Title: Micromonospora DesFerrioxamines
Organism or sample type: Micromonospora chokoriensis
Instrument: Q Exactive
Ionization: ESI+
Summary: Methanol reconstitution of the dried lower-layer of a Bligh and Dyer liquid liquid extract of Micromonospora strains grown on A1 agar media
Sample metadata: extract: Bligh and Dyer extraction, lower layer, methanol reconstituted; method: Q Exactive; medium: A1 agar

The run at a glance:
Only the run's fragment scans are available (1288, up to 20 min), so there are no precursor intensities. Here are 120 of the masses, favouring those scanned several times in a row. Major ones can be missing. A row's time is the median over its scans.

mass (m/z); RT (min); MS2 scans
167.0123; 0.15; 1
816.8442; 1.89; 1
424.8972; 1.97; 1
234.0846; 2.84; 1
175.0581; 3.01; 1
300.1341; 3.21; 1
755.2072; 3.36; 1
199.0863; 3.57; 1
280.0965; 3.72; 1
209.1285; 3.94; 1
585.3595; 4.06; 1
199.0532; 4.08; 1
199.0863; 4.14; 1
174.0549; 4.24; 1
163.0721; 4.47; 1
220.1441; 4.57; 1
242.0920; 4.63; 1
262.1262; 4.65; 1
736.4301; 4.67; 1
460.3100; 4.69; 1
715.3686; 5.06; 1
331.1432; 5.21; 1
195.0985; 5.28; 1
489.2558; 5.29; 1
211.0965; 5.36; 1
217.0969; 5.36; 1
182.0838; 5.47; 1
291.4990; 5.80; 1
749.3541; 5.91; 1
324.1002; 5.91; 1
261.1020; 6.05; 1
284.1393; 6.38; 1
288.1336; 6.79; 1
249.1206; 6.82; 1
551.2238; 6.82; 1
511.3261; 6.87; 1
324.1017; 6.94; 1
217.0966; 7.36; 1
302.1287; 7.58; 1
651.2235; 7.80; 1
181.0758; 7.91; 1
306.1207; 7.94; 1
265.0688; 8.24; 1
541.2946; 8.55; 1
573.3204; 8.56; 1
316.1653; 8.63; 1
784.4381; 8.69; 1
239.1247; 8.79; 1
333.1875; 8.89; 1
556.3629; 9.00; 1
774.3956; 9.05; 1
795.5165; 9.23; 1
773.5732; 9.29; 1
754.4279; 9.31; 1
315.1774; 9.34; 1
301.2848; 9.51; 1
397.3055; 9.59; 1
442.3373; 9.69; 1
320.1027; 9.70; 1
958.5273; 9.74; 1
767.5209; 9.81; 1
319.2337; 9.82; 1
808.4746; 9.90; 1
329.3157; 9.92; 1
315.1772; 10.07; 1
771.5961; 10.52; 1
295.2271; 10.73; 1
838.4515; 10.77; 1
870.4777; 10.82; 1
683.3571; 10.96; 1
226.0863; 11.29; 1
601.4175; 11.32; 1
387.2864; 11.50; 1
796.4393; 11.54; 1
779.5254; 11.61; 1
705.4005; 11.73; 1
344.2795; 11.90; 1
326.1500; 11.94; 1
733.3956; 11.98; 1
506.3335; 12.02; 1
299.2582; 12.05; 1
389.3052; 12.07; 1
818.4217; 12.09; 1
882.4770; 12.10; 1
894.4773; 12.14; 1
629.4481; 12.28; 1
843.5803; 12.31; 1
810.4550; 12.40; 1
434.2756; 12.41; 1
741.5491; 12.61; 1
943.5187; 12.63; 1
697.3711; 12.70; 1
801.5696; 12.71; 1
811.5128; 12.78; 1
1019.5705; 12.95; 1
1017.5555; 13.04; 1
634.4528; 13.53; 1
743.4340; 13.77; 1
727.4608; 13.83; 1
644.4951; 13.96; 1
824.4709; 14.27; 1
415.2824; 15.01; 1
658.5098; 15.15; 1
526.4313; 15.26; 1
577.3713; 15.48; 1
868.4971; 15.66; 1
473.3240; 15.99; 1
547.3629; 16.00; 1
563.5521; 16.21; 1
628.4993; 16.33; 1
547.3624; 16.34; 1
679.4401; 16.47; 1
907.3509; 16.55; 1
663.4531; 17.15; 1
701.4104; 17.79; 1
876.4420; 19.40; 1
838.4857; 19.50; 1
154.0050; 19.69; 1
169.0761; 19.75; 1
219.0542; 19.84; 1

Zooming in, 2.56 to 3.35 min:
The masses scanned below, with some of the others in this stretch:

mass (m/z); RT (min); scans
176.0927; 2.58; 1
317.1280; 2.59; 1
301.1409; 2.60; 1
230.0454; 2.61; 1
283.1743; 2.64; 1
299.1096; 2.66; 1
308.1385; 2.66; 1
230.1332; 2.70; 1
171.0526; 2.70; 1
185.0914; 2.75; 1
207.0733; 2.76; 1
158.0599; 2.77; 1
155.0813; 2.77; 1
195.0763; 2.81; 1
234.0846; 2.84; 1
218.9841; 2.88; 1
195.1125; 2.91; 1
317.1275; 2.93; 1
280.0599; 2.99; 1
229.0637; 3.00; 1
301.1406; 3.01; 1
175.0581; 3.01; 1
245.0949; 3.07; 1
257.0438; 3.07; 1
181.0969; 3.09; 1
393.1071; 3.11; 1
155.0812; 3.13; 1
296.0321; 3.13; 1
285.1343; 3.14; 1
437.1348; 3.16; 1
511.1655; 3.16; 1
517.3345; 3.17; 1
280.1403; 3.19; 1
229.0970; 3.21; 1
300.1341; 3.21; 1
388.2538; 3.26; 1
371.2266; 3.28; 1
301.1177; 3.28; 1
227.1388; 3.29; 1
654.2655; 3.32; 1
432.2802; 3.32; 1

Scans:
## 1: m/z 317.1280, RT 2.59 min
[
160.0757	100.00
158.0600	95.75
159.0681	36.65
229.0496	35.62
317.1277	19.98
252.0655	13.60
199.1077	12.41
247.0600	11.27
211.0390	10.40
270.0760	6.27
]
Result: The ion is C20H17N2O2+.
Chance of each structure for C20H16N2O2 [M+H]+:
  Oc1ccc2ccccc2c1NNc1c(O)ccc2ccccc12 (in silico): 0.13
  5-[2-(8-hydroxyquinolin-5-yl)ethyl]quinolin-8-ol, Oc1ccc(CCc2ccc(O)c3ncccc23)c2cccnc12: 0.09
  none of these: 0.78
Peak formulas, by exact mass:
  158.0600: C10H8NO+
  159.0681: C10H9NO+•
  160.0757: C10H10NO+
  317.1277: C20H17N2O2+ precursor

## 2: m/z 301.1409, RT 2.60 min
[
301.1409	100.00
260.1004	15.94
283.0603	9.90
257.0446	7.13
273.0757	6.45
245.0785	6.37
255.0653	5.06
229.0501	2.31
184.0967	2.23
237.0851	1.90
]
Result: Best ion formula, uncertain: C16H22NaO4+.

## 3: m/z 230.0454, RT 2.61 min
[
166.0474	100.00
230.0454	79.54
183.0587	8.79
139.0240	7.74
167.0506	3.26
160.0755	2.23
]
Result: Best ion formula, uncertain: C7H13NNaO4S+. Class: Carboxylic acids and derivatives.
Peak formulas, by exact mass:
  166.0474: C6H9NNaO3+ loss of CH4OS
  230.0454: C7H13NNaO4S+ precursor

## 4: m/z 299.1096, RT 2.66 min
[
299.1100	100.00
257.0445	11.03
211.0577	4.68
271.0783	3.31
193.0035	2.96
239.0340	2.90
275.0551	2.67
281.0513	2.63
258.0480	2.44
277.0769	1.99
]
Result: Best ion formula, uncertain: C12H20NaO7+.

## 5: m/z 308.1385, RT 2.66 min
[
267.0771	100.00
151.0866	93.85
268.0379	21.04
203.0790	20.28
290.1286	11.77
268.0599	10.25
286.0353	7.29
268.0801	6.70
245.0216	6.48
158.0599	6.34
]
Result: Precursor loses H2O to 290.1286. Low-mass fragments fit 151.0866 C8H11N2O+. No confident formula. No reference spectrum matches.

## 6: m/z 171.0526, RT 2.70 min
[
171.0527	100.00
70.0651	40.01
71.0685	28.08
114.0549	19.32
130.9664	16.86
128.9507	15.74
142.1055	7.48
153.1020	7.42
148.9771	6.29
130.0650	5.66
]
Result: Low-mass fragments fit 114.0549 C5H8NO2+. No confident formula. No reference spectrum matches.

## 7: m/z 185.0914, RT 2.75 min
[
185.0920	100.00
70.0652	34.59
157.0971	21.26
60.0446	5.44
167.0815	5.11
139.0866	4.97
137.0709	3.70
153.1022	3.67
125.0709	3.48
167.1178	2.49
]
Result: The ion is C8H13N2O3+. Class: Carboxylic acids and derivatives.
Chance of each structure for C8H12N2O3 [M+H]+:
  O=C1NC(CO)C(=O)N2CCCC12: 0.47
  none of these: 0.53
Peak formulas, by exact mass:
  60.0446: C2H6NO+
  70.0652: C4H8N+
  125.0709: C6H9N2O+ loss of C2H4O2
  137.0709: C7H9N2O+ loss of CH4O2
  139.0866: C7H11N2O+ loss of CH2O2
  157.0971: C7H13N2O2+ loss of CO
  167.0815: C8H11N2O2+ loss of H2O
  185.0920: C8H13N2O3+ precursor

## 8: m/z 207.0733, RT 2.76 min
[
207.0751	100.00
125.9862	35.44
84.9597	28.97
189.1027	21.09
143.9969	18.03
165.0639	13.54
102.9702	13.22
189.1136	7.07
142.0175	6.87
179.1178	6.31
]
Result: The ion is C8H12N2NaO3+. This ion alone may not settle the call.

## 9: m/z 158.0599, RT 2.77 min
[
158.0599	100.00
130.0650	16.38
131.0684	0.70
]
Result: The ion is C10H8NO+.
Chance of each structure for C10H9NO2 [M+H-H2O]+:
  Indole-3-acetic acid, O=C(O)Cc1c[nH]c2ccccc12: 0.26
  1H-indol-3-ylmethyl formate, O=COCc1c[nH]c2ccccc12: 0.03
  none of these: 0.71
Peak formulas, by exact mass:
  130.0650: C9H8N+ loss of CO
  158.0599: C10H8NO+ precursor

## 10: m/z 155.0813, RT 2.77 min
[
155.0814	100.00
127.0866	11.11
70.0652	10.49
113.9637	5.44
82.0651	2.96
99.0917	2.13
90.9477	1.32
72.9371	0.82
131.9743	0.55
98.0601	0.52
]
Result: [M+H]+ of C7H10N2O2; probably Cyclo-prolylglycine, O=C1NCC(=O)N2CCCC12 or a near isomer.
Peak formulas, by exact mass:
  70.0652: C4H8N+ loss of C3H3NO2
  82.0651: C5H8N+ loss of C2H3NO2
  98.0601: C5H8NO+ loss of C2H3NO
  99.0917: C5H11N2+ loss of C2O2
  127.0866: C6H11N2O+ loss of CO
  155.0814: C7H11N2O2+ precursor

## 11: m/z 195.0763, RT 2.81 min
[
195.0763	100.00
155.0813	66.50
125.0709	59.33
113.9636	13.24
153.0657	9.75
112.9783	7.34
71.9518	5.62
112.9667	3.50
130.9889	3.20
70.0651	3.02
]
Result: Best ion formula, uncertain: C9H11N2O3+.
Peak formulas, by exact mass:
  70.0651: C4H8N+
  125.0709: C6H9N2O+ loss of C3H2O2
  153.0657: C7H9N2O2+ loss of C2H2O
  195.0763: C9H11N2O3+ precursor

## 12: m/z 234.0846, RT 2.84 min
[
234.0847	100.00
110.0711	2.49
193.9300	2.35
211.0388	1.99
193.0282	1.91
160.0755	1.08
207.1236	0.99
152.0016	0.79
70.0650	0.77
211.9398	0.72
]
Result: Low-mass fragments fit 110.0711 C5H8N3+, 70.0650 C4H8N+. Often a marker: 110.0711 (histidine immonium), 70.0650 (proline immonium); isomers are possible. No confident formula. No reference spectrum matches.

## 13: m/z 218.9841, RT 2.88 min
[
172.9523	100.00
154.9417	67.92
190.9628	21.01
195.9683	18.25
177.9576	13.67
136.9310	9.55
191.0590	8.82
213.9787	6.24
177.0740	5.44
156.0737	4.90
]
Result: Reads as inorganic or metal-containing ion.

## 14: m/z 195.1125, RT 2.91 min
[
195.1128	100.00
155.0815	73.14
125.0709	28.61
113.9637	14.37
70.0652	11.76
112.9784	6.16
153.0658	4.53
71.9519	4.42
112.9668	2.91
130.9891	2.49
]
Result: C10H15N2O2+; most likely C10H14N2O2 as [M+H]+. No structure assigned.
Chance of each structure for C10H14N2O2 [M+H]+:
  O=C1C2CCCN2C(=O)C2CCCN12: 0.27
  C=CCC1NC(=O)C2CCCN2C1=O: 0.15
  C=CCN1CC(=O)N2CCCC2C1=O: 0.07
  CC(C)=C1NC(=O)C2CCCN2C1=O (in silico): 0.03
  none of these: 0.48
Peak formulas, by exact mass:
  70.0652: C4H8N+
  125.0709: C6H9N2O+ loss of C4H6O
  153.0658: C7H9N2O2+ loss of C3H6
  155.0815: C7H11N2O2+ loss of C3H4
  195.1128: C10H15N2O2+ precursor

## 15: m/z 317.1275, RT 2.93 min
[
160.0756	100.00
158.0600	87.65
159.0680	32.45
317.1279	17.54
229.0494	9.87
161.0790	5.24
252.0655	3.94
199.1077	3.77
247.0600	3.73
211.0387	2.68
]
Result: The ion is C20H17N2O2+.
Chance of each structure for C20H16N2O2 [M+H]+:
  Oc1ccc2ccccc2c1NNc1c(O)ccc2ccccc12 (in silico): 0.13
  5-[2-(8-hydroxyquinolin-5-yl)ethyl]quinolin-8-ol, Oc1ccc(CCc2ccc(O)c3ncccc23)c2cccnc12: 0.09
  none of these: 0.78
Peak formulas, by exact mass:
  158.0600: C10H8NO+
  159.0680: C10H9NO+•
  160.0756: C10H10NO+
  317.1279: C20H17N2O2+ precursor

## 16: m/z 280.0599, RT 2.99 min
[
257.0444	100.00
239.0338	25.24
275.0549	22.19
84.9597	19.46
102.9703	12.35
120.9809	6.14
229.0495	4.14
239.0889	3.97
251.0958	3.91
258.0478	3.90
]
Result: Likely calcium adduct ion: CaC10H14N3O4+.

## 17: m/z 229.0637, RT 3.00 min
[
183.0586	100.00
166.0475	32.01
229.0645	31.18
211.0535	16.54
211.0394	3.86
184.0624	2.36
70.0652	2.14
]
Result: C9H13N2O3S+; most likely C9H12N2O3S as [M+H]+. No structure assigned.
Peak formulas, by exact mass:
  183.0586: C8H11N2OS+ loss of CH2O2
  211.0535: C9H11N2O2S+ loss of H2O
  229.0645: C9H13N2O3S+ precursor

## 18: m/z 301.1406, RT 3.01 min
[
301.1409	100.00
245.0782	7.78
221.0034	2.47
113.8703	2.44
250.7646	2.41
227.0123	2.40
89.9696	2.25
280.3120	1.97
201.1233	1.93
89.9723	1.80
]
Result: Tentatively Dibutyl phthalate, CCCCOC(=O)c1ccccc1C(=O)OCCCC or a related isomer (C16H22O4, [M+Na]+).

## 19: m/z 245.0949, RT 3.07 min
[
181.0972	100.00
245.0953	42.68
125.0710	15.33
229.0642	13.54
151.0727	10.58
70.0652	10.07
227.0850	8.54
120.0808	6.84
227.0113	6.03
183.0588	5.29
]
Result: C10H17N2O3S+; most likely C10H16N2O3S as [M+H]+. No structure assigned.
Chance of each structure for C10H16N2O3S [M+H]+:
  Cyclo(L-Pro-OMet), C[S+]([O-])CCC1NC(=O)C2CCCN2C1=O: 0.35
  none of these: 0.65
Peak formulas, by exact mass:
  70.0652: C4H8N+
  120.0808: C8H10N+
  125.0710: C6H9N2O+
  181.0972: C9H13N2O2+ loss of CH4OS
  183.0588: C8H11N2OS+ loss of C2H6O2
  227.0850: C10H15N2O2S+ loss of H2O
  229.0642: C9H13N2O3S+ loss of CH4
  245.0953: C10H17N2O3S+ precursor

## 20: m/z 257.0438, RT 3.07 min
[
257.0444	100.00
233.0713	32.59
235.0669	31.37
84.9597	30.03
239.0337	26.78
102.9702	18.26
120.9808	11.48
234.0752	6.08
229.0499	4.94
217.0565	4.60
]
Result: Precursor loses H2O to 239.0337, CO to 229.0499. No confident formula. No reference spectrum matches.

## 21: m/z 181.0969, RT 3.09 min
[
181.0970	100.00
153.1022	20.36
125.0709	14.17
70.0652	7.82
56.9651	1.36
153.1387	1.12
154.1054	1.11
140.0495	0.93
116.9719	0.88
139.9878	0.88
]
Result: The ion is C9H13N2O2+.
Chance of each structure:
  O=C1NC(CCO)C(=O)N2CCCC12 as [M+H-H2O]+: 0.10
  CC=C1NC(=O)C2CCCN2C1=O as [M+H]+: 0.10
  none of these: 0.80
Peak formulas, by exact mass:
  70.0652: C4H8N+
  125.0709: C6H9N2O+ loss of C3H4O
  153.1022: C8H13N2O+ loss of CO
  181.0970: C9H13N2O2+ precursor

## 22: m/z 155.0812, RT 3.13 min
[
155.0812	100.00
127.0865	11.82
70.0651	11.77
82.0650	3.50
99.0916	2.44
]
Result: The ion is C7H11N2O2+. Possibly formed in the source.
Peak formulas, by exact mass:
  70.0651: C4H8N+ loss of C3H3NO2
  82.0650: C5H8N+ loss of C2H3NO2
  99.0916: C5H11N2+ loss of C2O2
  127.0865: C6H11N2O+ loss of CO
  155.0812: C7H11N2O2+ precursor

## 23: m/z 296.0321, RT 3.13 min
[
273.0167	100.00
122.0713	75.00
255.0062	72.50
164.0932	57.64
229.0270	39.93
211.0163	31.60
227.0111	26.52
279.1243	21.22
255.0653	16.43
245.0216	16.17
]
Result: Best ion formula, uncertain: C10H13ClN3NaO2P+.

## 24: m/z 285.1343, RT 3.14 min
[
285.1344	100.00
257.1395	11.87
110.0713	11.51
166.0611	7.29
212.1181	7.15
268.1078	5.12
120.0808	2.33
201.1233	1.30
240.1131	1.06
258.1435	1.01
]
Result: Tentatively CYCLO(-HIS-PHE), O=C1NC(Cc2cnc[nH]2)C(=O)NC1Cc1ccccc1 or a related isomer (C15H16N4O2, [M+H]+). Class: Carboxylic acids and derivatives.
Peak formulas, by exact mass:
  110.0713: C5H8N3+
  120.0808: C8H10N+
  166.0611: C7H8N3O2+
  212.1181: C13H14N3+ loss of C2H3NO2
  240.1131: C14H14N3O+ loss of CH3NO
  257.1395: C14H17N4O+ loss of CO
  268.1078: C15H14N3O2+ loss of NH3
  285.1344: C15H17N4O2+ precursor

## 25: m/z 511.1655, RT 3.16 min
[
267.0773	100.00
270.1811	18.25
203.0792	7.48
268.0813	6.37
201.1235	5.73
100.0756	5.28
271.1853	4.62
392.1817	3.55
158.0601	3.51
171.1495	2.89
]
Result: Best ion formula, uncertain: C20H32N4NaO6S2+.
Peak formulas, by exact mass:
  100.0756: C5H10NO+
  201.1235: C9H17N2O3+
  203.0792: C9H12N2NaO2+
  270.1811: C13H24N3O3+

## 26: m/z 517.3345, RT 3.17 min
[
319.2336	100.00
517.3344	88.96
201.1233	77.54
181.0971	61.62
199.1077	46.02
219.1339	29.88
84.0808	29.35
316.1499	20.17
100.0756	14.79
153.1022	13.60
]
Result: Tentatively abloxime / IC202C, NCCCCCN(O)C(=O)CCC(=O)NCCCCCN(O)C(=O)CCC(=O)NCCCCC=NO or a related isomer (C23H44N6O7, [M+H]+).
Chance of each structure for C23H44N6O7 [M+H]+:
  abloxime / IC202C, NCCCCCN(O)C(=O)CCC(=O)NCCCCCN(O)C(=O)CCC(=O)NCCCCC=NO: 0.21
  none of these: 0.79
Peak formulas, by exact mass:
  84.0808: C5H10N+
  100.0756: C5H10NO+
  153.1022: C8H13N2O+
  181.0971: C9H13N2O2+
  199.1077: C9H15N2O3+
  201.1233: C9H17N2O3+
  219.1339: C9H19N2O4+
  316.1499: C13H22N3O6+
  319.2336: C14H31N4O4+
  517.3344: C23H45N6O7+ precursor

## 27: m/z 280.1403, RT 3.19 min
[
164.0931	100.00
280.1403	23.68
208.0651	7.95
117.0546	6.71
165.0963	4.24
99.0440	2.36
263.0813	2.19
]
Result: Tentatively N6-Ethyl-deoxyadenosine, CCNc1ncnc2c1ncn2C1CC(O)C(CO)O1 (C12H17N5O3, [M+H]+).
Chance of each structure for C12H17N5O3 [M+H]+:
  N6-Ethyl-deoxyadenosine, CCNc1ncnc2c1ncn2C1CC(O)C(CO)O1: 0.50
  none of these: 0.50
Peak formulas, by exact mass:
  117.0546: C5H9O3+
  164.0931: C7H10N5+
  280.1403: C12H18N5O3+ precursor

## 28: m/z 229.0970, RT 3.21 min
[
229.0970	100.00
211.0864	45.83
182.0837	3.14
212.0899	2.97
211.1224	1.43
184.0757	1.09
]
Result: C13H13N2O2+; most likely C13H12N2O2 as [M+H]+. No structure assigned.
Chance of each structure for C13H12N2O2 [M+H]+:
  2-(2-aminoanilino)benzoic acid, Nc1ccccc1Nc1ccccc1C(=O)O: 0.13
  none of these: 0.87
Peak formulas, by exact mass:
  211.0864: C13H11N2O+ loss of H2O
  229.0970: C13H13N2O2+ precursor

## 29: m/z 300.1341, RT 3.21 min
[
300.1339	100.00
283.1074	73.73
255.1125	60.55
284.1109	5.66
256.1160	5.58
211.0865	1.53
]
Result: C16H18N3O3+; most likely C16H17N3O3 as [M+H]+. No structure assigned.
Peak formulas, by exact mass:
  255.1125: C15H15N2O2+ loss of CH3NO
  283.1074: C16H15N2O3+ loss of NH3
  300.1339: C16H18N3O3+ precursor

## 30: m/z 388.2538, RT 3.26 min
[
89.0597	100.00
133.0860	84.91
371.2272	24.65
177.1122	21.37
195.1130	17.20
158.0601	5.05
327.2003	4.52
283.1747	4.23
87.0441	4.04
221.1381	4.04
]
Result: Likely Octaethylene glycol, OCCOCCOCCOCCOCCOCCOCCOCCO (C16H34O9, [M+NH4]+).
Chance of each structure for C16H34O9 [M+NH4]+:
  Octaethylene glycol, OCCOCCOCCOCCOCCOCCOCCOCCO: 0.89
  none of these: 0.11
Peak formulas, by exact mass:
  87.0441: C4H7O2+
  89.0597: C4H9O2+ (piece *CCOCCO)
  133.0860: C6H13O3+ (piece *CCOCCOCCO)
  158.0601: C10H8NO+
  177.1122: C8H17O4+ (piece *CCOCCOCCOCCO)
  283.1747: C12H27O7+ (piece *OCCOCCOCCOCCOCCOCCO)
  327.2003: C14H31O8+ (piece *OCCOCCOCCOCCOCCOCCOCCO)
  371.2272: C16H35O9+ loss of NH3

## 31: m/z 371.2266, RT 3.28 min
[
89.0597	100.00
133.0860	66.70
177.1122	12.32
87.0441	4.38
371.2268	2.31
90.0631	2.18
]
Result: Appears at about the same time as scan 30, and together they fit one molecule, C16H34O9, as [M+NH4]+ there and [M+H]+ here. Octaethylene glycol, OCCOCCOCCOCCOCCOCCOCCOCCO; C16H34O9, [M+H]+. No standard was run. Class: Organooxygen compounds.
Chance of each structure for C16H34O9 [M+H]+:
  Octaethylene glycol, OCCOCCOCCOCCOCCOCCOCCOCCO: 0.92
  none of these: 0.08
Peak formulas, by exact mass:
  87.0441: C4H7O2+
  89.0597: C4H9O2+ (piece *CCOCCO)
  133.0860: C6H13O3+ (piece *CCOCCOCCO)
  177.1122: C8H17O4+ (piece *CCOCCOCCOCCO)
  371.2268: C16H35O9+ precursor

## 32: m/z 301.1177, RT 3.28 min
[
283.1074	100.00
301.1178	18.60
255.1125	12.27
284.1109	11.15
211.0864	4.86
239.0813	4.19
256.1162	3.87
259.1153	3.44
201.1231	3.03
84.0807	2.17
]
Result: Tentatively 3,4,5-trihydroxy-1-(9H-pyrido[3,4-b]indol-1-yl)pentan-1-one, O=C(CC(O)C(O)CO)c1nccc2c1[nH]c1ccccc12 (C16H16N2O4, [M+H]+).
Chance of each structure for C16H16N2O4 [M+H]+:
  3,4,5-trihydroxy-1-(9H-pyrido[3,4-b]indol-1-yl)pentan-1-one, O=C(CC(O)C(O)CO)c1nccc2c1[nH]c1ccccc12: 0.59
  3,4,5-trihydroxy-2-(9H-pyrido[3,4-b]indol-1-yl)pentanal, O=CC(c1nccc2c1[nH]c1ccccc12)C(O)C(O)CO: 0.03
  none of these: 0.38
Peak formulas, by exact mass:
  211.0864: C13H11N2O+ loss of C3H6O3
  239.0813: C14H11N2O2+ loss of C2H6O2
  255.1125: C15H15N2O2+ loss of CH2O2
  283.1074: C16H15N2O3+ loss of H2O
  301.1178: C16H17N2O4+ precursor

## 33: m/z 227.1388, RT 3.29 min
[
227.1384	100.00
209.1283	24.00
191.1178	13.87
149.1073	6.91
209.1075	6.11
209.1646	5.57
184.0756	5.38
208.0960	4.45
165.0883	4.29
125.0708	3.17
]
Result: The ion is C11H19N2O3+.
Peak formulas, by exact mass:
  125.0708: C6H9N2O+
  149.1073: C9H13N2+ loss of C2H6O3
  191.1178: C11H15N2O+ loss of 2 H2O
  209.1283: C11H17N2O2+ loss of H2O
  227.1384: C11H19N2O3+ precursor

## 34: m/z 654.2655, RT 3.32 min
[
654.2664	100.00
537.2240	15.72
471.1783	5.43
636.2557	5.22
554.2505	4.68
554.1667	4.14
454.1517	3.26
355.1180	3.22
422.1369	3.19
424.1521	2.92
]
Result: Precursor loses H2O to 636.2557. Candidate ion formulas, none certain: C33H40N3O11+ 0.47; C34H44N3O6S2+ 0.11. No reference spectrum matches.

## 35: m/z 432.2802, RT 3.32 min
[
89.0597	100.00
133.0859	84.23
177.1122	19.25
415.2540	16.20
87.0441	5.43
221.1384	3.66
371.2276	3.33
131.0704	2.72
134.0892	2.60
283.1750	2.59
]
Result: Likely Nonaethylene glycol, OCCOCCOCCOCCOCCOCCOCCOCCOCCO (C18H38O10, [M+NH4]+). Class: Organooxygen compounds.
Chance of each structure for C18H38O10 [M+NH4]+:
  Nonaethylene glycol, OCCOCCOCCOCCOCCOCCOCCOCCOCCO: 0.88
  none of these: 0.12
Peak formulas, by exact mass:
  87.0441: C4H7O2+
  89.0597: C4H9O2+ (piece *CCOCCO)
  133.0859: C6H13O3+ (piece *CCOCCOCCO)
  177.1122: C8H17O4+ (piece *CCOCCOCCOCCO)
  415.2540: C18H39O10+ loss of NH3

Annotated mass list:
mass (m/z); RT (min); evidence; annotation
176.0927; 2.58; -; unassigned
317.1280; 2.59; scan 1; C20H17N2O2+
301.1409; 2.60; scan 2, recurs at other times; tentatively C16H22NaO4+ (perhaps background, or a peak's tail)
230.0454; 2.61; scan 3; tentatively C7H13NNaO4S+
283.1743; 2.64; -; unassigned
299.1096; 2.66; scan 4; tentatively C12H20NaO7+
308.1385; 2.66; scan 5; unassigned
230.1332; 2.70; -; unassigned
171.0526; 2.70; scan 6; unassigned
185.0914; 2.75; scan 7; C8H13N2O3+
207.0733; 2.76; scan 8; probably C8H12N2NaO3+
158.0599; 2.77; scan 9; C10H8NO+
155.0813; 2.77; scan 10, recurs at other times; likely Cyclo-prolylglycine or an isomer, C7H10N2O2 [M+H]+ (perhaps background, or a peak's tail)
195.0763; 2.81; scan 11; tentatively C9H11N2O3+
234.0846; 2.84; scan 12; unassigned
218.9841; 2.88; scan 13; probably an inorganic or metal-containing ion
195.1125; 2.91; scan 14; probably C10H14N2O2 [M+H]+
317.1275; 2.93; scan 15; C20H17N2O2+
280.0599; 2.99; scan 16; probably a calcium adduct ion
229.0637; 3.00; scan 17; probably C9H12N2O3S [M+H]+
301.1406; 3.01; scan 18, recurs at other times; tentatively Dibutyl phthalate or an isomer, C16H22O4 [M+Na]+, usually a lab contaminant (perhaps background, or a peak's tail)
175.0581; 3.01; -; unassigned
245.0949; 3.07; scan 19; probably C10H16N2O3S [M+H]+
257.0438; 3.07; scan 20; unassigned
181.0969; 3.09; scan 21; C9H13N2O2+
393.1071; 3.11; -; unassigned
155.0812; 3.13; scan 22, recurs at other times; C7H11N2O2+ (perhaps background, or a peak's tail)
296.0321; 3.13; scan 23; tentatively C10H13ClN3NaO2P+
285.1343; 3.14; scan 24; tentatively CYCLO(-HIS-PHE) or an isomer, C15H16N4O2 [M+H]+
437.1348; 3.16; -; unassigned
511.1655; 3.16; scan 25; tentatively C20H32N4NaO6S2+
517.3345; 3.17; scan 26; tentatively abloxime / IC202C or an isomer, C23H44N6O7 [M+H]+
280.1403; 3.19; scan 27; tentatively N6-Ethyl-deoxyadenosine, C12H17N5O3 [M+H]+
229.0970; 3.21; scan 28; probably C13H12N2O2 [M+H]+
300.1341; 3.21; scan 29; probably C16H17N3O3 [M+H]+
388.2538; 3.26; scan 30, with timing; probably [M+NH4]+ of the molecule that gives 371.2266 (Octaethylene glycol), usually a lab contaminant
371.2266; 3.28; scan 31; Octaethylene glycol, C16H34O9 [M+H]+, usually a lab contaminant
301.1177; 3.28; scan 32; tentatively 3,4,5-trihydroxy-1-(9H-pyrido[3,4-b]indol-1-yl)pentan-1-one, C16H16N2O4 [M+H]+
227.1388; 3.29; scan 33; C11H19N2O3+
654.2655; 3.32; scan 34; unassigned
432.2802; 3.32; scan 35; likely Nonaethylene glycol, C18H38O10 [M+NH4]+, usually a lab contaminant

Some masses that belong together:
- At 3.28 min, 2 masses probably come from one molecule, Octaethylene glycol (C16H34O9), usually a lab contaminant: 371.2266 [M+H]+ and 388.2538 [M+NH4]+.